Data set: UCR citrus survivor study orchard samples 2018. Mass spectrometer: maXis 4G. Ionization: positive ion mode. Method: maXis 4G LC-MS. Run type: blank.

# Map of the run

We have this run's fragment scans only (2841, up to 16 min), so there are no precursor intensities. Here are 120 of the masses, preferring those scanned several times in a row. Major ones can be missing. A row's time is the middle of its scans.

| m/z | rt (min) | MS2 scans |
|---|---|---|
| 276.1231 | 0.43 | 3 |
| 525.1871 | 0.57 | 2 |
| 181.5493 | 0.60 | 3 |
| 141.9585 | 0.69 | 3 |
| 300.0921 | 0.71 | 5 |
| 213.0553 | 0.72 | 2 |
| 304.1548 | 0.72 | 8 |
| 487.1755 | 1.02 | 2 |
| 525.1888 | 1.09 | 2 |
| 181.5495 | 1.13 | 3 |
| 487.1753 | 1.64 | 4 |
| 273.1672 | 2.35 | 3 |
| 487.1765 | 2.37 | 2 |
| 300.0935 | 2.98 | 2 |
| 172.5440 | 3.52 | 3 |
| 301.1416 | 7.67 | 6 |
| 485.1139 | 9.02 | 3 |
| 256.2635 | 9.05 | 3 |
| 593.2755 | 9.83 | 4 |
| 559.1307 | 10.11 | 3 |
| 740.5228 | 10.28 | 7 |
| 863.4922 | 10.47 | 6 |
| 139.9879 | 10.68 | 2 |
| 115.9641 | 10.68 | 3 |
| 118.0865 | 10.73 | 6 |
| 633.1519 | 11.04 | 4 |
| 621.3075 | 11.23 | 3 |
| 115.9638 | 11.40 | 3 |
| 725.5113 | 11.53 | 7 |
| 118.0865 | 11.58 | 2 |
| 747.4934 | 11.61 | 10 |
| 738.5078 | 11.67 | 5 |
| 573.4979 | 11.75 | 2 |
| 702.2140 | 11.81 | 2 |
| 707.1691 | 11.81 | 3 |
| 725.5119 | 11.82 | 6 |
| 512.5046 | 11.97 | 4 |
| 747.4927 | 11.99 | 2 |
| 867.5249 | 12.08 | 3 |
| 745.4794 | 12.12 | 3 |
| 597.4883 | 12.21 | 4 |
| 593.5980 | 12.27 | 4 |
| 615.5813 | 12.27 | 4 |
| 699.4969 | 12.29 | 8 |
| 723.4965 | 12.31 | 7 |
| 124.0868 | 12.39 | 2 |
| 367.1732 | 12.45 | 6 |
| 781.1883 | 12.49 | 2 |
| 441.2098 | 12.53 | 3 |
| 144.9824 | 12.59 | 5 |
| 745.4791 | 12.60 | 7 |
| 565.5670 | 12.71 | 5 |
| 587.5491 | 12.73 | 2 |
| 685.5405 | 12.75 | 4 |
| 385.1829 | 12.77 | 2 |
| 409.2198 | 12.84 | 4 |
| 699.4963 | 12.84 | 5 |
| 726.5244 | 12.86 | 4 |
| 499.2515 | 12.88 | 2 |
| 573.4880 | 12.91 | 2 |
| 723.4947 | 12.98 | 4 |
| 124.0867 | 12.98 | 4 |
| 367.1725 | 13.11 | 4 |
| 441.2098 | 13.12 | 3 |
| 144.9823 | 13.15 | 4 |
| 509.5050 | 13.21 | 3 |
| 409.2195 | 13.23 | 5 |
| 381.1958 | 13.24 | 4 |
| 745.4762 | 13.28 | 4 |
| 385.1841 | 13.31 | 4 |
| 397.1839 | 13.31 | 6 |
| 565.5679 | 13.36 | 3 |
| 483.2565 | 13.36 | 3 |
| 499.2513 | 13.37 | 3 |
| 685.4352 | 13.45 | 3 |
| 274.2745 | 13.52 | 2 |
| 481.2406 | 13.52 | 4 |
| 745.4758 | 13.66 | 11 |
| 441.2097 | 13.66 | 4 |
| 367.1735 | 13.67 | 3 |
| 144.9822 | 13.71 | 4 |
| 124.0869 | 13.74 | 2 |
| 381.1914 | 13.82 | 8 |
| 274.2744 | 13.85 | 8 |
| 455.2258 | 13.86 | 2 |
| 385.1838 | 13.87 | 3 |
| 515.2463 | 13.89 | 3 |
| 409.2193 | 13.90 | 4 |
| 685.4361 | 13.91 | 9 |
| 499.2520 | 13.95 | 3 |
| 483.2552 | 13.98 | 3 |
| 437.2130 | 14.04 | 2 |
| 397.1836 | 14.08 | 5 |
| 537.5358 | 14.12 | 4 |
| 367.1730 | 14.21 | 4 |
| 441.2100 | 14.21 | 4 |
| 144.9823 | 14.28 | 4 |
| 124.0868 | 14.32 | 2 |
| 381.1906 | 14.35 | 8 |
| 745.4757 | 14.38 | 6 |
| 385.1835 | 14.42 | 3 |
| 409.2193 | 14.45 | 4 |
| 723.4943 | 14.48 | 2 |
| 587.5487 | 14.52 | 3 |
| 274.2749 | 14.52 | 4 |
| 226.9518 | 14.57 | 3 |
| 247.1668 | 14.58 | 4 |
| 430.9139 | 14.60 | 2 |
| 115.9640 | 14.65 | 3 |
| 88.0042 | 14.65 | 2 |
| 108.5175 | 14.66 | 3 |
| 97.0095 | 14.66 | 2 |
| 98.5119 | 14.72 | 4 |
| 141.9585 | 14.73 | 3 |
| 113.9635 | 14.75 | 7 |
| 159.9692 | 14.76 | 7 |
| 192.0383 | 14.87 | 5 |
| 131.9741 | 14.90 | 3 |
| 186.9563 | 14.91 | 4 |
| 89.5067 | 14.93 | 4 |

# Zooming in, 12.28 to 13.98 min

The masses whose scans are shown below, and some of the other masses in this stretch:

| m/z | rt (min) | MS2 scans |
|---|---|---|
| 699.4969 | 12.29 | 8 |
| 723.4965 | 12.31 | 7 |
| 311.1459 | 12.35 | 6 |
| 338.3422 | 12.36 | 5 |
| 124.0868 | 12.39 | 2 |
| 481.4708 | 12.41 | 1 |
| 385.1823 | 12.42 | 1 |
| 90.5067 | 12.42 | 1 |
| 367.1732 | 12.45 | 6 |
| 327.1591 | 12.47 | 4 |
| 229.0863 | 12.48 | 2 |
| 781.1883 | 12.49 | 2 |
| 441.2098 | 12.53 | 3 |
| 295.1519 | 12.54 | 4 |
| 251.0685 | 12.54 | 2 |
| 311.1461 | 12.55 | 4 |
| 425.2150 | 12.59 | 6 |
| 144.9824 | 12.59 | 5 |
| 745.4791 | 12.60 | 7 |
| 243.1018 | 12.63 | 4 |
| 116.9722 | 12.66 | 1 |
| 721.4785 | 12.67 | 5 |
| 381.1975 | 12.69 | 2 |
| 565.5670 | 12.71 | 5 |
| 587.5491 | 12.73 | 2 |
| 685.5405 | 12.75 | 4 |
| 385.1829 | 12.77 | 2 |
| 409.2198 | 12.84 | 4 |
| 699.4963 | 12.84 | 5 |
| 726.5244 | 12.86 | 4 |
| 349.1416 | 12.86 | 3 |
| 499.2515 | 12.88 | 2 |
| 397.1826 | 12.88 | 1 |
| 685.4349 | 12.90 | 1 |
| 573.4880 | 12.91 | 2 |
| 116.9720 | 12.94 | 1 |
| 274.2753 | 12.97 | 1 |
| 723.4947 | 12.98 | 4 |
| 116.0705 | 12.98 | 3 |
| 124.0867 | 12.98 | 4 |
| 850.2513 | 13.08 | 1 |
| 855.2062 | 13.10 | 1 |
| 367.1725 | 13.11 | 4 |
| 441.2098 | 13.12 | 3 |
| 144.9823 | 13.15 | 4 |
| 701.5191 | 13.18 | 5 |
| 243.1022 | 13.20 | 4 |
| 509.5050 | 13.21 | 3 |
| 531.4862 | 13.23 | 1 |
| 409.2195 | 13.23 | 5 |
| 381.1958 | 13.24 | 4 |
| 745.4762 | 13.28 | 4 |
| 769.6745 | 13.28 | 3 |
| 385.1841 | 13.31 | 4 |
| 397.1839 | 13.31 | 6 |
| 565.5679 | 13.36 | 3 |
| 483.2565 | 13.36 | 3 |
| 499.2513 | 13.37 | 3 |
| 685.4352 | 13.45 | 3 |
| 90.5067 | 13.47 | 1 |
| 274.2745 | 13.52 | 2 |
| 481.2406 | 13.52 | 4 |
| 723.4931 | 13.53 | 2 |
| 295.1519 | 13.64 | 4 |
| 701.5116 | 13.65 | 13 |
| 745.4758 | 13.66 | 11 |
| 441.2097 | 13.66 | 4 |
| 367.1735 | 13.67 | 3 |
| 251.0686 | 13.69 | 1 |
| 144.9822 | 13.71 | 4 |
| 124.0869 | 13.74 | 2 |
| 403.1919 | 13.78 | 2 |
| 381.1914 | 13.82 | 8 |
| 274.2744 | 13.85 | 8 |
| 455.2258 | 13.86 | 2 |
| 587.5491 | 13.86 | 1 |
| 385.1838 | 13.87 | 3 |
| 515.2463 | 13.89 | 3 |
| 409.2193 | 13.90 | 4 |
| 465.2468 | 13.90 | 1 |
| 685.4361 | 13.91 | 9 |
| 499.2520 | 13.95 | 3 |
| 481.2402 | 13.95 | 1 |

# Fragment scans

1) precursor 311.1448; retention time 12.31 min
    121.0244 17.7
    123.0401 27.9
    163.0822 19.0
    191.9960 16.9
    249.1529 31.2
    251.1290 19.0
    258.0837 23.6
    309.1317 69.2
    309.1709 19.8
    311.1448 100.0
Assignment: Unassigned.

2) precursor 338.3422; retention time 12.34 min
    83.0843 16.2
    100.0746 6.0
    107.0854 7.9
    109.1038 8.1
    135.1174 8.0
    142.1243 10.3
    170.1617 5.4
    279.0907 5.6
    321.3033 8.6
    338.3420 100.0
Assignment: Ion formula probably C22H44NO+.

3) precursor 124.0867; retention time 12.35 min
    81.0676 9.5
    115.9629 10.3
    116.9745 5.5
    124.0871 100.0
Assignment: Ion formula probably C6H10N3+. A better scan would help confirm this.

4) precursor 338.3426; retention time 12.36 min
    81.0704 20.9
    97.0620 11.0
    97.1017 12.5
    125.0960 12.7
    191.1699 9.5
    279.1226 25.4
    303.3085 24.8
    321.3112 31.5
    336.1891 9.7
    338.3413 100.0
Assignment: Composition C22H44NO+; not identified further. A better scan would help confirm this.

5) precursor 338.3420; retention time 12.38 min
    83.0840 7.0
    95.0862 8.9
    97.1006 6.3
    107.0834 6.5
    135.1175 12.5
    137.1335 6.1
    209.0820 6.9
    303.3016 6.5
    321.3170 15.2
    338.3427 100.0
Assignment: Ion formula probably C22H44NO+.

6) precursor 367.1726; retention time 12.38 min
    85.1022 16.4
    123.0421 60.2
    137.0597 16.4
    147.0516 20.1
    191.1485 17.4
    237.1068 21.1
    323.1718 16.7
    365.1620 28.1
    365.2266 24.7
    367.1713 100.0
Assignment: Ion formula probably C17H28NaO7+. The call may need more than this one scan.

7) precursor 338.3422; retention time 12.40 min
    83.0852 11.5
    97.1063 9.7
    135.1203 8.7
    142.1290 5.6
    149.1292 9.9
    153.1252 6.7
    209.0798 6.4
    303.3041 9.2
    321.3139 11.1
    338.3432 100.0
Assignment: Ion formula probably C22H44NO+.

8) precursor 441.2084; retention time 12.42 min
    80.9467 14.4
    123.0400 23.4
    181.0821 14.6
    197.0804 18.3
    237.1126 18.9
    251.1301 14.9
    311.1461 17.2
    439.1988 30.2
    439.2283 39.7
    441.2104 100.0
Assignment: Not annotated.

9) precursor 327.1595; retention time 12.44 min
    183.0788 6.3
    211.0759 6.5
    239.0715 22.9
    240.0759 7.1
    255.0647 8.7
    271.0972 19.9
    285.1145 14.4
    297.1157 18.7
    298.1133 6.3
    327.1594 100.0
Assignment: Composition C20H23O4+; not identified further. A better scan would help confirm this.

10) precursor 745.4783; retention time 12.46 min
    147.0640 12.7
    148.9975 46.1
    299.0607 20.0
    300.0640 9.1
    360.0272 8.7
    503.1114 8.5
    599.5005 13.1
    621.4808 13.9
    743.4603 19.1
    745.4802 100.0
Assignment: Ion formula probably C41H71NaO8P+. This ion alone may not settle the call.

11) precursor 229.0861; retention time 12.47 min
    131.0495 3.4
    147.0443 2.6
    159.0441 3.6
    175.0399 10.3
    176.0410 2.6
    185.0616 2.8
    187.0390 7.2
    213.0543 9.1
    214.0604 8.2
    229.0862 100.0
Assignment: C14H13O3+; most likely C14H12O3 as [M+H]+. No structure assigned. Confidence 0.95.
Possible structures for C14H12O3 [M+H]+ (probability):
- Seselin, CC1(C)C=Cc2c(ccc3ccc(=O)oc23)O1: 19%
- Xanthyletin, CC1(C)C=Cc2cc3ccc(=O)oc3cc2O1: 11%
- not listed: 70%
Annotated peaks:
- 131.0495 C9H7O+ loss of C5H6O2
- 147.0443 C9H7O2+ loss of C5H6O
- 159.0441 C10H7O2+ loss of C4H6O
- 187.0390 C11H7O3+ loss of C3H6
- 213.0543 C13H9O3+ loss of CH4
- 229.0862 precursor

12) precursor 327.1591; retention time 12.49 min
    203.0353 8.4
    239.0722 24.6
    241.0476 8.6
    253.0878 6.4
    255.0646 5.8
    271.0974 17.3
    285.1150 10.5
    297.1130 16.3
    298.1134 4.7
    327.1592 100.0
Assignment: Composition C20H23O4+; not identified further. A better scan would help confirm this.

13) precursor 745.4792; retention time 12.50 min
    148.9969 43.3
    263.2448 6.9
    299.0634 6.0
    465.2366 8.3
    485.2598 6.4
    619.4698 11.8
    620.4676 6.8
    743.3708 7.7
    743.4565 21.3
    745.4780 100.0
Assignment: Tentatively CCC=CCC=CCC=CCC=CCC=CCCCC(=O)OC(COC(=O)CCCCCCCCCCCCCCC)COP(=O)(O)OCC or a related isomer (C41H71O8P, [M+Na]+). This ion alone may not settle the call. Confidence 0.66.
Annotated peaks:
- 148.9969 C2H7NaO4P+
- 465.2366 C23H39NaO6P+
- 745.4780 precursor

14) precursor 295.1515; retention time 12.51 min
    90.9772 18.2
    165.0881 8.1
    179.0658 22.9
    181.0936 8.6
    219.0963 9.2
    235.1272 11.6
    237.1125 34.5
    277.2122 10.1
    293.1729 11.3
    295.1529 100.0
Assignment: Ion formula probably C14H24NaO5+. A better scan would help confirm this.

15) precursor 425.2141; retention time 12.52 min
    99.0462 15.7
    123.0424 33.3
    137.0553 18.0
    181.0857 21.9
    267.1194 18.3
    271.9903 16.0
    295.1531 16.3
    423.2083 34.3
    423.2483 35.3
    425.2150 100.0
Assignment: Ion formula probably C20H34NaO8+. The call may need more than this one scan. Some main peaks are unassigned, so the spectrum may be mixed.

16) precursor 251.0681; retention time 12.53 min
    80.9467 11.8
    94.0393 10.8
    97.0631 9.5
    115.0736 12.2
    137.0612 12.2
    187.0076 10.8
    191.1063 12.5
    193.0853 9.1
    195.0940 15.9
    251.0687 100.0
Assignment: Composition C14H12NaO3+; not identified further. This ion alone may not settle the call.

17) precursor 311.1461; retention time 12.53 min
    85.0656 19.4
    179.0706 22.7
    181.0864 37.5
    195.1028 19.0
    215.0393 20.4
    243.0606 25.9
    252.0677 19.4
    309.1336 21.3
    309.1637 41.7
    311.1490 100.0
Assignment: Fragments with one fitting formula: 85.0656 C5H9O+.

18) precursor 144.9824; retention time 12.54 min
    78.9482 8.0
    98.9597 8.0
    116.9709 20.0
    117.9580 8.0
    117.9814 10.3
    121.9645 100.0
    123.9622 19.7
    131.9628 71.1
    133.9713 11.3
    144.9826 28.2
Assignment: Reads as inorganic or metal-containing ion. Confidence 0.80.

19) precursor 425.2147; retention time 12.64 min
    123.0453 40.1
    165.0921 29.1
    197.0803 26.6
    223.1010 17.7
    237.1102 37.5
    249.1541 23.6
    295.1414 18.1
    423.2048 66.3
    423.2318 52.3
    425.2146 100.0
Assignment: Unassigned.

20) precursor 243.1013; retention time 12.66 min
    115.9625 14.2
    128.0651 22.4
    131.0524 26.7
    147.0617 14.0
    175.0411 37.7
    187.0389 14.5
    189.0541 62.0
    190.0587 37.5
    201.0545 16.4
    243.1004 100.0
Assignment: Composition C15H15O3+; not identified further.

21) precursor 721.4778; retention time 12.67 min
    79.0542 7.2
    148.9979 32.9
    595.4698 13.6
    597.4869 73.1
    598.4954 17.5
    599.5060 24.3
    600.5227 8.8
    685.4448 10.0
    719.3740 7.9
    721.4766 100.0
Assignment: Ion formula probably C39H71NaO8P+. Confidence 0.57.
Possible structures for C39H71O8P [M+Na]+ (probability):
- CCCCCC=CCC=CCC=CCCCCCCCCC(=O)OC(COC(=O)CCCCCCCCCCC)COP(=O)(O)OCC: 9%
- CCCCC=CCCCCCCCC(=O)OCC(COP(=O)(O)OCC)OC(=O)CCCCCCCCCC=CCC=CCCCCC: 7%
- CCCC=CCC=CCCCCCCCC(=O)OC(COC(=O)CCCCCCCC=CCCCCCCCC)COP(=O)(O)OCC: 7%
- CCCCCC=CCC=CCC=CCCCCCCCCC(=O)OC(COC(=O)CCCCCCCCCCCC)COP(=O)(O)OC: 7%
- not listed: 70%
Annotated peaks:
- 79.0542 C6H7+
- 148.9979 C2H7NaO4P+
- 597.4869 C37H66NaO4+
- 598.4954 C37H67NaO4+•
- 721.4766 precursor

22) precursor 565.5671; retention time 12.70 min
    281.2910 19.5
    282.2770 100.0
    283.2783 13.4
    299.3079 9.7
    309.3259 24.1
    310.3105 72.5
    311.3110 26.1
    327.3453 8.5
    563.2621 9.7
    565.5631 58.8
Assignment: Composition C36H73N2O2+; not identified further. A better scan would help confirm this.

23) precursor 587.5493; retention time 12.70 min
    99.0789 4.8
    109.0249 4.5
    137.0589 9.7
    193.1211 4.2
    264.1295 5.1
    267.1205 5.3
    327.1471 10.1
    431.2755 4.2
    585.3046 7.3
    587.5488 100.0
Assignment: Composition C36H72N2NaO2+; not identified further. This ion alone may not settle the call.

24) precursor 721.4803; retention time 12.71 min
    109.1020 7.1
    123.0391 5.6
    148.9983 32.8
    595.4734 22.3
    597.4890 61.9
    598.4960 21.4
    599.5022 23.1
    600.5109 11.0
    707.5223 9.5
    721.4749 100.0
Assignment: Ion formula probably C39H71NaO8P+. This ion alone may not settle the call.

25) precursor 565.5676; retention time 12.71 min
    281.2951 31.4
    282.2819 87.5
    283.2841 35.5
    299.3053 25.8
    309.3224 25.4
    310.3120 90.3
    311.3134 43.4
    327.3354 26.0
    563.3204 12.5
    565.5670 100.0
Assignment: Composition C36H73N2O2+; not identified further.

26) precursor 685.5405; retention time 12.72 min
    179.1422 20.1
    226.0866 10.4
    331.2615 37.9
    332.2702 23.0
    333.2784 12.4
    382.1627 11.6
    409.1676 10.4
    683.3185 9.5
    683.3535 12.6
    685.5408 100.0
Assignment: Ion formula probably C43H73O6+. A better scan would help confirm this.

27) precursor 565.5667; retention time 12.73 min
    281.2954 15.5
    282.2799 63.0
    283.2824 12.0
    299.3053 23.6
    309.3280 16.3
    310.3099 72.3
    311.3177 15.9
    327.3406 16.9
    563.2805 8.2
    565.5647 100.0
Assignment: [M+H]+ of C36H72N2O2; probably N-[2-(hexadecanoylamino)ethyl]octadecanamide, CCCCCCCCCCCCCCCCCC(=O)NCCNC(=O)CCCCCCCCCCCCCCC or a near isomer. Confidence 0.71.
Annotated peaks:
- 281.2954 C18H37N2+
- 282.2799 C18H36NO+
- 299.3053 C18H39N2O+
- 310.3099 C20H40NO+
- 565.5647 precursor

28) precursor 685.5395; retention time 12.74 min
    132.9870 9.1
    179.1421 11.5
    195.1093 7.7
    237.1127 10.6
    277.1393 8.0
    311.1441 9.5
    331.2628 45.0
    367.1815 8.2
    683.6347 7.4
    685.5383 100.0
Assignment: Ion formula probably C43H73O6+. A better scan would help confirm this.

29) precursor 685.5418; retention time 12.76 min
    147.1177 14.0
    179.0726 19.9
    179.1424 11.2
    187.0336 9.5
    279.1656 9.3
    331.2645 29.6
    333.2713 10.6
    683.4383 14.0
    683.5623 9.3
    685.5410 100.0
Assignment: Ion formula probably C43H73O6+. A better scan would help confirm this.

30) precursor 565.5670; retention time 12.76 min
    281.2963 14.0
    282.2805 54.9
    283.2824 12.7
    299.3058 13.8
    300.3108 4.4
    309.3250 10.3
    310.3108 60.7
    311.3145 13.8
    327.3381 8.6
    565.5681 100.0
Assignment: [M+H]+ of C36H72N2O2; probably N-[2-(hexadecanoylamino)ethyl]octadecanamide, CCCCCCCCCCCCCCCCCC(=O)NCCNC(=O)CCCCCCCCCCCCCCC or a near isomer. Confidence 0.74. Likely class: Fatty Acyls. A better scan would help confirm this.
Annotated peaks:
- 281.2963 C18H37N2+
- 282.2805 C18H36NO+
- 299.3058 C18H39N2O+
- 309.3250 C20H41N2+
- 310.3108 C20H40NO+
- 327.3381 C20H43N2O+
- 565.5681 precursor

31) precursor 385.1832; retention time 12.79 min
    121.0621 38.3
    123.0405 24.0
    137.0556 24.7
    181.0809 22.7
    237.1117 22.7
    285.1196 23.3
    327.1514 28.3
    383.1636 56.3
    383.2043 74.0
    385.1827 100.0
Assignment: No annotation.

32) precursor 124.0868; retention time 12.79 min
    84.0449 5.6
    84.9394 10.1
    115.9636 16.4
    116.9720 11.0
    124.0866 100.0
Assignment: Ion formula probably C6H10N3+.

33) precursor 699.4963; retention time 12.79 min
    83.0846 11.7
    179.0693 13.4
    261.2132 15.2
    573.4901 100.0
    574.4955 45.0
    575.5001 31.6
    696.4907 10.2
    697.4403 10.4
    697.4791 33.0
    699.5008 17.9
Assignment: C39H72O8P+; most likely C39H71O8P as [M+H]+. No structure assigned. Confidence 0.74. Likely class: Glycerophospholipids.
Possible structures for C39H71O8P [M+H]+ (probability):
- CCCC=CCCCCCCCC(=O)OCC(COP(=O)(O)OCC)OC(=O)CCCCCCCCCC=CCC=CCCCCCC: 13%
- CCCCC=CCC=CCCCCCCCC(=O)OC(COC(=O)CCCCCCCC=CCCCCCCC)COP(=O)(O)OCC: 11%
- CCC=CCC=CCC=CCCCCCCCCCC(=O)OC(COC(=O)CCCCCCCCCCCCC)COP(=O)(O)OCC: 10%
- CCC=CCC=CCC=CCCCCCCCC(=O)OC(COC(=O)CCCCCCCCCCCCCCC)COP(=O)(O)OCC: 7%
- CCCCCC=CCC=CCCCCCCCC(=O)OC(COC(=O)CCCCCCCC=CCCCCCC)COP(=O)(O)OCC: 5%
- not listed: 54%
Annotated peaks:
- 83.0846 C6H11+
- 179.0693 C10H11O3+
- 573.4901 C37H65O4+
- 575.5001 C37H67O4+
- 699.5008 precursor

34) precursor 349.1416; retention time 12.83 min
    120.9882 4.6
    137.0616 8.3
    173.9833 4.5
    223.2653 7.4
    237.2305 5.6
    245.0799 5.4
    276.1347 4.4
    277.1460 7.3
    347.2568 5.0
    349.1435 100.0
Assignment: No confident match or formula.

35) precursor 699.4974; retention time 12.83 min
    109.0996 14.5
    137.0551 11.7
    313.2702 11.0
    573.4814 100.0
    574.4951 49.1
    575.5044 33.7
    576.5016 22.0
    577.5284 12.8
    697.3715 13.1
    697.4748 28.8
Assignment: [M+H]+ of C39H71O8P; probably CCC=CCC=CCC=CCCCCCCCC(=O)OC(COC(=O)CCCCCCCCCCCCCCC)COP(=O)(O)OCC or a near isomer. Confidence 0.74. Likely class: Glycerophospholipids.
Possible structures for C39H71O8P [M+H]+ (probability):
- CCC=CCC=CCC=CCCCCCCCC(=O)OC(COC(=O)CCCCCCCCCCCCCCC)COP(=O)(O)OCC: 13%
- CCCCC=CCC=CCCCCCCCC(=O)OC(COC(=O)CCCCCCCC=CCCCCCCC)COP(=O)(O)OCC: 11%
- CCC=CCC=CCC=CCCCCCCCCCC(=O)OC(COC(=O)CCCCCCCCCCCCC)COP(=O)(O)OCC: 8%
- CCCCCC=CCC=CCCCCCCCC(=O)OC(COC(=O)CCCCCCCC=CCCCCCC)COP(=O)(O)OCC: 7%
- CCCC=CCC=CCCCCCCCC(=O)OC(COC(=O)CCCCCCCC=CCCCCCCCC)COP(=O)(O)OCC: 6%
- not listed: 55%
Annotated peaks:
- 574.4951 C37H66O4+•
- 575.5044 C37H67O4+

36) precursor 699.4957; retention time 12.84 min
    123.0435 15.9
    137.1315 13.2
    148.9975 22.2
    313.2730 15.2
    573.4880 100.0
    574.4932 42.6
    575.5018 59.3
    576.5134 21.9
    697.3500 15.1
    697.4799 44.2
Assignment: C39H72O8P+; most likely C39H71O8P as [M+H]+. No structure assigned. Confidence 0.82. Likely class: Glycerophospholipids.
Possible structures for C39H71O8P [M+H]+ (probability):
- CCC=CCC=CCC=CCCCCCCCC(=O)OC(COC(=O)CCCCCCCCCCCCCCC)COP(=O)(O)OCC: 10%
- CCCC=CCCCCCCCC(=O)OCC(COP(=O)(O)OCC)OC(=O)CCCCCCCCCC=CCC=CCCCCCC: 9%
- CCC=CCC=CCC=CCCCCCCCCCC(=O)OC(COC(=O)CCCCCCCCCCCCC)COP(=O)(O)OCC: 9%
- CCC=CCC=CCC=CCCCCCC(=O)OC(COC(=O)CCCCCCCCCCCCCCCCC)COP(=O)(O)OCC: 5%
- CCCCC=CCC=CCCCCCCCC(=O)OC(COC(=O)CCCCCCCC=CCCCCCCC)COP(=O)(O)OCC: 4%
- not listed: 63%
Annotated peaks:
- 123.0435 C7H7O2+
- 137.1315 C10H17+
- 313.2730 C19H37O3+
- 573.4880 C37H65O4+
- 575.5018 C37H67O4+
- 576.5134 C37H68O4+•

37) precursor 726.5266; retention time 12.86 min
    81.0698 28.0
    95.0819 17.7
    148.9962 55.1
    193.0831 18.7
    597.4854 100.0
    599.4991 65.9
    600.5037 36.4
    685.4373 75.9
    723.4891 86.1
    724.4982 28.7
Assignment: Mass differences fit C5H7NO3 to 597.4854. Fragments with one fitting formula: 81.0698 C6H9+.

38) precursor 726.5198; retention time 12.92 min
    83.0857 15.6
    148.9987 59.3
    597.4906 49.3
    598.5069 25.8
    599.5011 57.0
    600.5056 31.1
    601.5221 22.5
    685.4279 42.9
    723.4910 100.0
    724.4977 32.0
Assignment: Fragments with one fitting formula: 83.0857 C6H11+.

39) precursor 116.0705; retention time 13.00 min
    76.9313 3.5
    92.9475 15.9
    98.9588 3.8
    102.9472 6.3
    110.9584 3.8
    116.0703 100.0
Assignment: Ion formula probably C5H10NO2+.

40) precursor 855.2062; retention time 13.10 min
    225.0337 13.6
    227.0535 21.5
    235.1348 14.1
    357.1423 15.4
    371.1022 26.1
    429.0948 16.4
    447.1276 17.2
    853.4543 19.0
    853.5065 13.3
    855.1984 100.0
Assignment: Reads as siloxane background ion. A better scan would help confirm this. Confidence 0.93.

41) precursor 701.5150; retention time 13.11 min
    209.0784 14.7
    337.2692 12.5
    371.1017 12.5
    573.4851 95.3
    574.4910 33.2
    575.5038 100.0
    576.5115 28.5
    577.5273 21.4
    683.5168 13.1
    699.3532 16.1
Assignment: C39H74O8P+; most likely C39H73O8P as [M+H]+. No structure assigned. Confidence 0.88. Likely class: Glycerophospholipids. A better scan would help confirm this.
Possible structures for C39H73O8P [M+H]+ (probability):
- 1-palmitoyl-2-linoleoyl-glycero-3-phosphoethanol, CCCCCC=CCC=CCCCCCCCC(=O)OC(COC(=O)CCCCCCCCCCCCCCC)COP(=O)(O)OCC: 26%
- CCCCC=CCC=CCCCCCCCC(=O)OC(COC(=O)CCCCCCCCCCCCCCCC)COP(=O)(O)OCC: 4%
- CCCCCC=CCC=CCCCCCCCC(=O)OCC(COP(=O)(O)OCC)OC(=O)CCCCCCCCCCCCCCC: 3%
- CCCCCC=CCC=CCCCCCCCC(=O)OC(COC(=O)C(C)CCCCCCCCCCCCC)COP(=O)(O)OCC: 3%
- CCCCCCCC=CCCCCCCCC(=O)OCC(COP(=O)(O)OCC)OC(=O)CCCCCCCC=CCCCCCCC: 3%
- not listed: 61%
Annotated peaks:
- 573.4851 C37H65O4+
- 575.5038 C37H67O4+
- 576.5115 C37H68O4+•

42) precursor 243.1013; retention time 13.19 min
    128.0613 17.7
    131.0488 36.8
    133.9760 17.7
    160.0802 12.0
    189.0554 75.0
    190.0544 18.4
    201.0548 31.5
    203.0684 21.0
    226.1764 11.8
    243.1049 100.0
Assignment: Mass differences fit C3H6 to 201.0548. Formula candidates: C15H15O3+, score 0.68. Under C15H15O3+: assigned ions: 201.0548 C12H9O3+, 189.0554 C11H9O3+, 131.0488 C9H7O+.

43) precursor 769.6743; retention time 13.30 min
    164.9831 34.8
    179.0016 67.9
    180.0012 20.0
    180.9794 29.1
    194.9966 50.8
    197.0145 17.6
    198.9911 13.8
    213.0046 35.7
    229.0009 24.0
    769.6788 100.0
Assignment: Unknown.

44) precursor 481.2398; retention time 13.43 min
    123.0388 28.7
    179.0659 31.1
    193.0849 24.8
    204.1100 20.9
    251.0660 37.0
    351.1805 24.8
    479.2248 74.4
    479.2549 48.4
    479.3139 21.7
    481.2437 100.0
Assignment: No annotation.

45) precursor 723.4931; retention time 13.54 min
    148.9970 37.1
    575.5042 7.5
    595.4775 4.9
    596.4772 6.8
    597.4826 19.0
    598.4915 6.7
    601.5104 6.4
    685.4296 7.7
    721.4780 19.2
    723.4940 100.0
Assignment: Tentatively 1-palmitoyl-2-linoleoyl-glycero-3-phosphoethanol, CCCCCC=CCC=CCCCCCCCC(=O)OC(COC(=O)CCCCCCCCCCCCCCC)COP(=O)(O)OCC or a related isomer (C39H73O8P, [M+Na]+). Confidence 0.54. Likely class: Glycerophospholipids.
Annotated peaks:
- 148.9970 C2H7NaO4P+
- 575.5042 C37H67O4+
- 598.4915 C37H67NaO4+•
- 723.4940 precursor

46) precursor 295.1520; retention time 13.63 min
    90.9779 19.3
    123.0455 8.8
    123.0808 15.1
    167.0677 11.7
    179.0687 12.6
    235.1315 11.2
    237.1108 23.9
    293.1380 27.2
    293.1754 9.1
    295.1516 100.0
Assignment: Ion formula probably C14H24NaO5+. A better scan would help confirm this.

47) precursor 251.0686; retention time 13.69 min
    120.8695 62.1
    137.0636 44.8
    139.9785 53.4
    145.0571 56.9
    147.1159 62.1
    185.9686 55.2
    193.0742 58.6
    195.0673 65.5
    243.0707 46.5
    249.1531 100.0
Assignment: Composition C14H12NaO3+; not identified further. This ion alone may not settle the call. Some main peaks are unassigned, so the spectrum may be mixed.

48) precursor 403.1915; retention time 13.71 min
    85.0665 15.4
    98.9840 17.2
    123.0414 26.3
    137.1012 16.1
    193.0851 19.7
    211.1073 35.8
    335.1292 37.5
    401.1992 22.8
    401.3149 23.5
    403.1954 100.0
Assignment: Mass differences fit C5H8 to 335.1292.

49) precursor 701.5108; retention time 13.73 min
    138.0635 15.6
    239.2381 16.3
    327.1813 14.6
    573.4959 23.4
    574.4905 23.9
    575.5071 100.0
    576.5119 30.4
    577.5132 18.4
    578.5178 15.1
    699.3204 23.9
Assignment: Ion formula probably C39H74O8P+.

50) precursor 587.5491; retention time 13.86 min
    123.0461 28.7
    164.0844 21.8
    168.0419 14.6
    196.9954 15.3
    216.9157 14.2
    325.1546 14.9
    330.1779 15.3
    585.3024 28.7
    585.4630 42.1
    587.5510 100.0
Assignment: Ion formula probably C36H72N2NaO2+. This ion alone may not settle the call.

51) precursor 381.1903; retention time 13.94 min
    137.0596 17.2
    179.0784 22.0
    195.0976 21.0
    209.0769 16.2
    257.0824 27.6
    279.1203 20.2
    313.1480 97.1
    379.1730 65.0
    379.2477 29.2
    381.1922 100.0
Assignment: Ion formula probably C20H29O7+. A better scan would help confirm this. Some main peaks are unassigned, so the spectrum may be mixed.

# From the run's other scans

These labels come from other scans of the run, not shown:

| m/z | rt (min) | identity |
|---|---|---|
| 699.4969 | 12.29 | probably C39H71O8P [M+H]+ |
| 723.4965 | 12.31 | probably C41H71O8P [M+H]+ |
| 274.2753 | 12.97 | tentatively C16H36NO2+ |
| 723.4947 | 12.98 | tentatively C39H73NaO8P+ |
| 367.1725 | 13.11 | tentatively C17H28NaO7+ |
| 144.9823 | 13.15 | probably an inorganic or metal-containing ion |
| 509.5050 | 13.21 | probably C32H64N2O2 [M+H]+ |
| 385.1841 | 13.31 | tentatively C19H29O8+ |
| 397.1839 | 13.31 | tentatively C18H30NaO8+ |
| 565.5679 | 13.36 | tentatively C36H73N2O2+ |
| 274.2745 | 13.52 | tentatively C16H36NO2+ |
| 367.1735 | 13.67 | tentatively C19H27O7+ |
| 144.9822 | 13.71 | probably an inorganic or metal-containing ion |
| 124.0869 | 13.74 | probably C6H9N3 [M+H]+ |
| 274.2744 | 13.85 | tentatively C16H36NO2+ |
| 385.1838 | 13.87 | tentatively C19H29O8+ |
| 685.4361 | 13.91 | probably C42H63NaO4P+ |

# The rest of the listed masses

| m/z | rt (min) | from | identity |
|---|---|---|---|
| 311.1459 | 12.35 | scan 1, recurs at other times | unknown (perhaps background, or a peak's tail) |
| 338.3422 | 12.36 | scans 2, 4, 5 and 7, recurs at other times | tentatively C22H44NO+ (perhaps background, or a peak's tail) |
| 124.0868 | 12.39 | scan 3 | tentatively C6H10N3+ |
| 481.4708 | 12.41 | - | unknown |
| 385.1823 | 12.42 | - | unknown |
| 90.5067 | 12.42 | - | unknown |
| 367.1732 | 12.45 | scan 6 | tentatively C17H28NaO7+ |
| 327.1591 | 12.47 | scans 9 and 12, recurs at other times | probably C20H23O4+ (perhaps background, or a peak's tail) |
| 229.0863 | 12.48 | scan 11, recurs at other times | probably C14H12O3 [M+H]+ (perhaps background, or a peak's tail) |
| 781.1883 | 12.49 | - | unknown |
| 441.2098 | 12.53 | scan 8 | unknown |
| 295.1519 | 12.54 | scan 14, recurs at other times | tentatively C14H24NaO5+ (perhaps background, or a peak's tail) |
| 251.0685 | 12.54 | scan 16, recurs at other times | probably C14H12NaO3+ (perhaps background, or a peak's tail) |
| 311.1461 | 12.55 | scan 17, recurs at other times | unknown (perhaps background, or a peak's tail) |
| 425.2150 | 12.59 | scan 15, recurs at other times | tentatively C20H34NaO8+ (the spectrum may be mixed) (perhaps background, or a peak's tail) |
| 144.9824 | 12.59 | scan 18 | probably an inorganic or metal-containing ion |
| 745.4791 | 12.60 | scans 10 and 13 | tentatively CCC=CCC=CCC=CCC=CCC=CCCCC(=O)OC(COC(=O)CCCCCCCCCCCCCCC)COP(=O)(O)OCC or an isomer, C41H71O8P [M+Na]+ |
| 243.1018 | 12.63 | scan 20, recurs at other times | probably C15H15O3+ (perhaps background, or a peak's tail) |
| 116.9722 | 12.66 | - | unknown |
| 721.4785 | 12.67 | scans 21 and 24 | tentatively C39H71NaO8P+ |
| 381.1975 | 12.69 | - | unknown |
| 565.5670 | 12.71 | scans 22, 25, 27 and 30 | likely N-[2-(hexadecanoylamino)ethyl]octadecanamide or an isomer, C36H72N2O2 [M+H]+, usually a lab contaminant |
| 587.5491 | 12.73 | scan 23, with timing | probably [M+Na]+ of the molecule that gives 565.5670 (likely N-[2-(hexadecanoylamino)ethyl]octadecanamide or an isomer), usually a lab contaminant |
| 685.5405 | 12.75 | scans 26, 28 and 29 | tentatively C43H73O6+ |
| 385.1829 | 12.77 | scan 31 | unknown |
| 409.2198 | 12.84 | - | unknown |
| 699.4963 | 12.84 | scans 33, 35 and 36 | likely CCC=CCC=CCC=CCCCCCCCC(=O)OC(COC(=O)CCCCCCCCCCCCCCC)COP(=O)(O)OCC or an isomer, C39H71O8P [M+H]+ |
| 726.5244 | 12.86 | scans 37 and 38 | unknown |
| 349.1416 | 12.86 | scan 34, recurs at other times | unknown (perhaps background, or a peak's tail) |
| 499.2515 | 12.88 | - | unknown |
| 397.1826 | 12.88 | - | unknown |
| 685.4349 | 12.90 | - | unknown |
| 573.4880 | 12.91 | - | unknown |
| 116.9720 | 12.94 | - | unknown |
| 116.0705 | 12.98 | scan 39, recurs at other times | tentatively C5H10NO2+ (perhaps background, or a peak's tail) |
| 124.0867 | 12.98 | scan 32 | tentatively C6H10N3+ |
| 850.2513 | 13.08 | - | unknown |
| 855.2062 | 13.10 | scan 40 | probably a siloxane background ion |
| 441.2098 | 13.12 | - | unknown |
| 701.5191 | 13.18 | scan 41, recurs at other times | probably C39H73O8P [M+H]+ (perhaps background, or a peak's tail) |
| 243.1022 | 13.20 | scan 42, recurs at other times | unknown (perhaps background, or a peak's tail) |
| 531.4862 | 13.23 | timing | probably [M+Na]+ of the molecule that gives 509.5050 (C32H64N2O2) |
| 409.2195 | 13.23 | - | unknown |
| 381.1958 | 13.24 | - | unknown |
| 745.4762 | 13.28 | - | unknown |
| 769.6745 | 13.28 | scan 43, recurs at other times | unknown (perhaps background, or a peak's tail) |
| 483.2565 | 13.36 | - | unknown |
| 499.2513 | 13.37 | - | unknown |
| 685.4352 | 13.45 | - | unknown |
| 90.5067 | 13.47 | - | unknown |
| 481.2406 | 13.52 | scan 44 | unknown |
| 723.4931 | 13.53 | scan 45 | tentatively 1-palmitoyl-2-linoleoyl-glycero-3-phosphoethanol or an isomer, C39H73O8P [M+Na]+ |
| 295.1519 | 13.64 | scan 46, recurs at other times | tentatively C14H24NaO5+ (perhaps background, or a peak's tail) |
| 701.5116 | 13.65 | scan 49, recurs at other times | tentatively C39H74O8P+ (perhaps background, or a peak's tail) |
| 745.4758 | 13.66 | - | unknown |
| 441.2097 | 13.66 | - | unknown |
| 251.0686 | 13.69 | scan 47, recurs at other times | probably C14H12NaO3+ (the spectrum may be mixed) (perhaps background, or a peak's tail) |
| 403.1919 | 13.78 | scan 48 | unknown |
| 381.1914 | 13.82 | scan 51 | tentatively C20H29O7+ (the spectrum may be mixed) |
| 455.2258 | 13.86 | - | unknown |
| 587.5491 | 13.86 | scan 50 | tentatively C36H72N2NaO2+ |
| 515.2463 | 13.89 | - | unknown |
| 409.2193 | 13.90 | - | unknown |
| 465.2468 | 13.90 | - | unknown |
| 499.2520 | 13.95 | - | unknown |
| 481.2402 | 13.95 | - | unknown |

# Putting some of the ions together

- At 12.71 min, 2 masses probably come from one molecule, likely N-[2-(hexadecanoylamino)ethyl]octadecanamide or an isomer (C36H72N2O2), usually a lab contaminant: 565.5670 [M+H]+ and 587.5491 [M+Na]+.
- At 13.21 min, 2 masses probably come from one molecule, C32H64N2O2: 509.5050 [M+H]+ and 531.4862 [M+Na]+.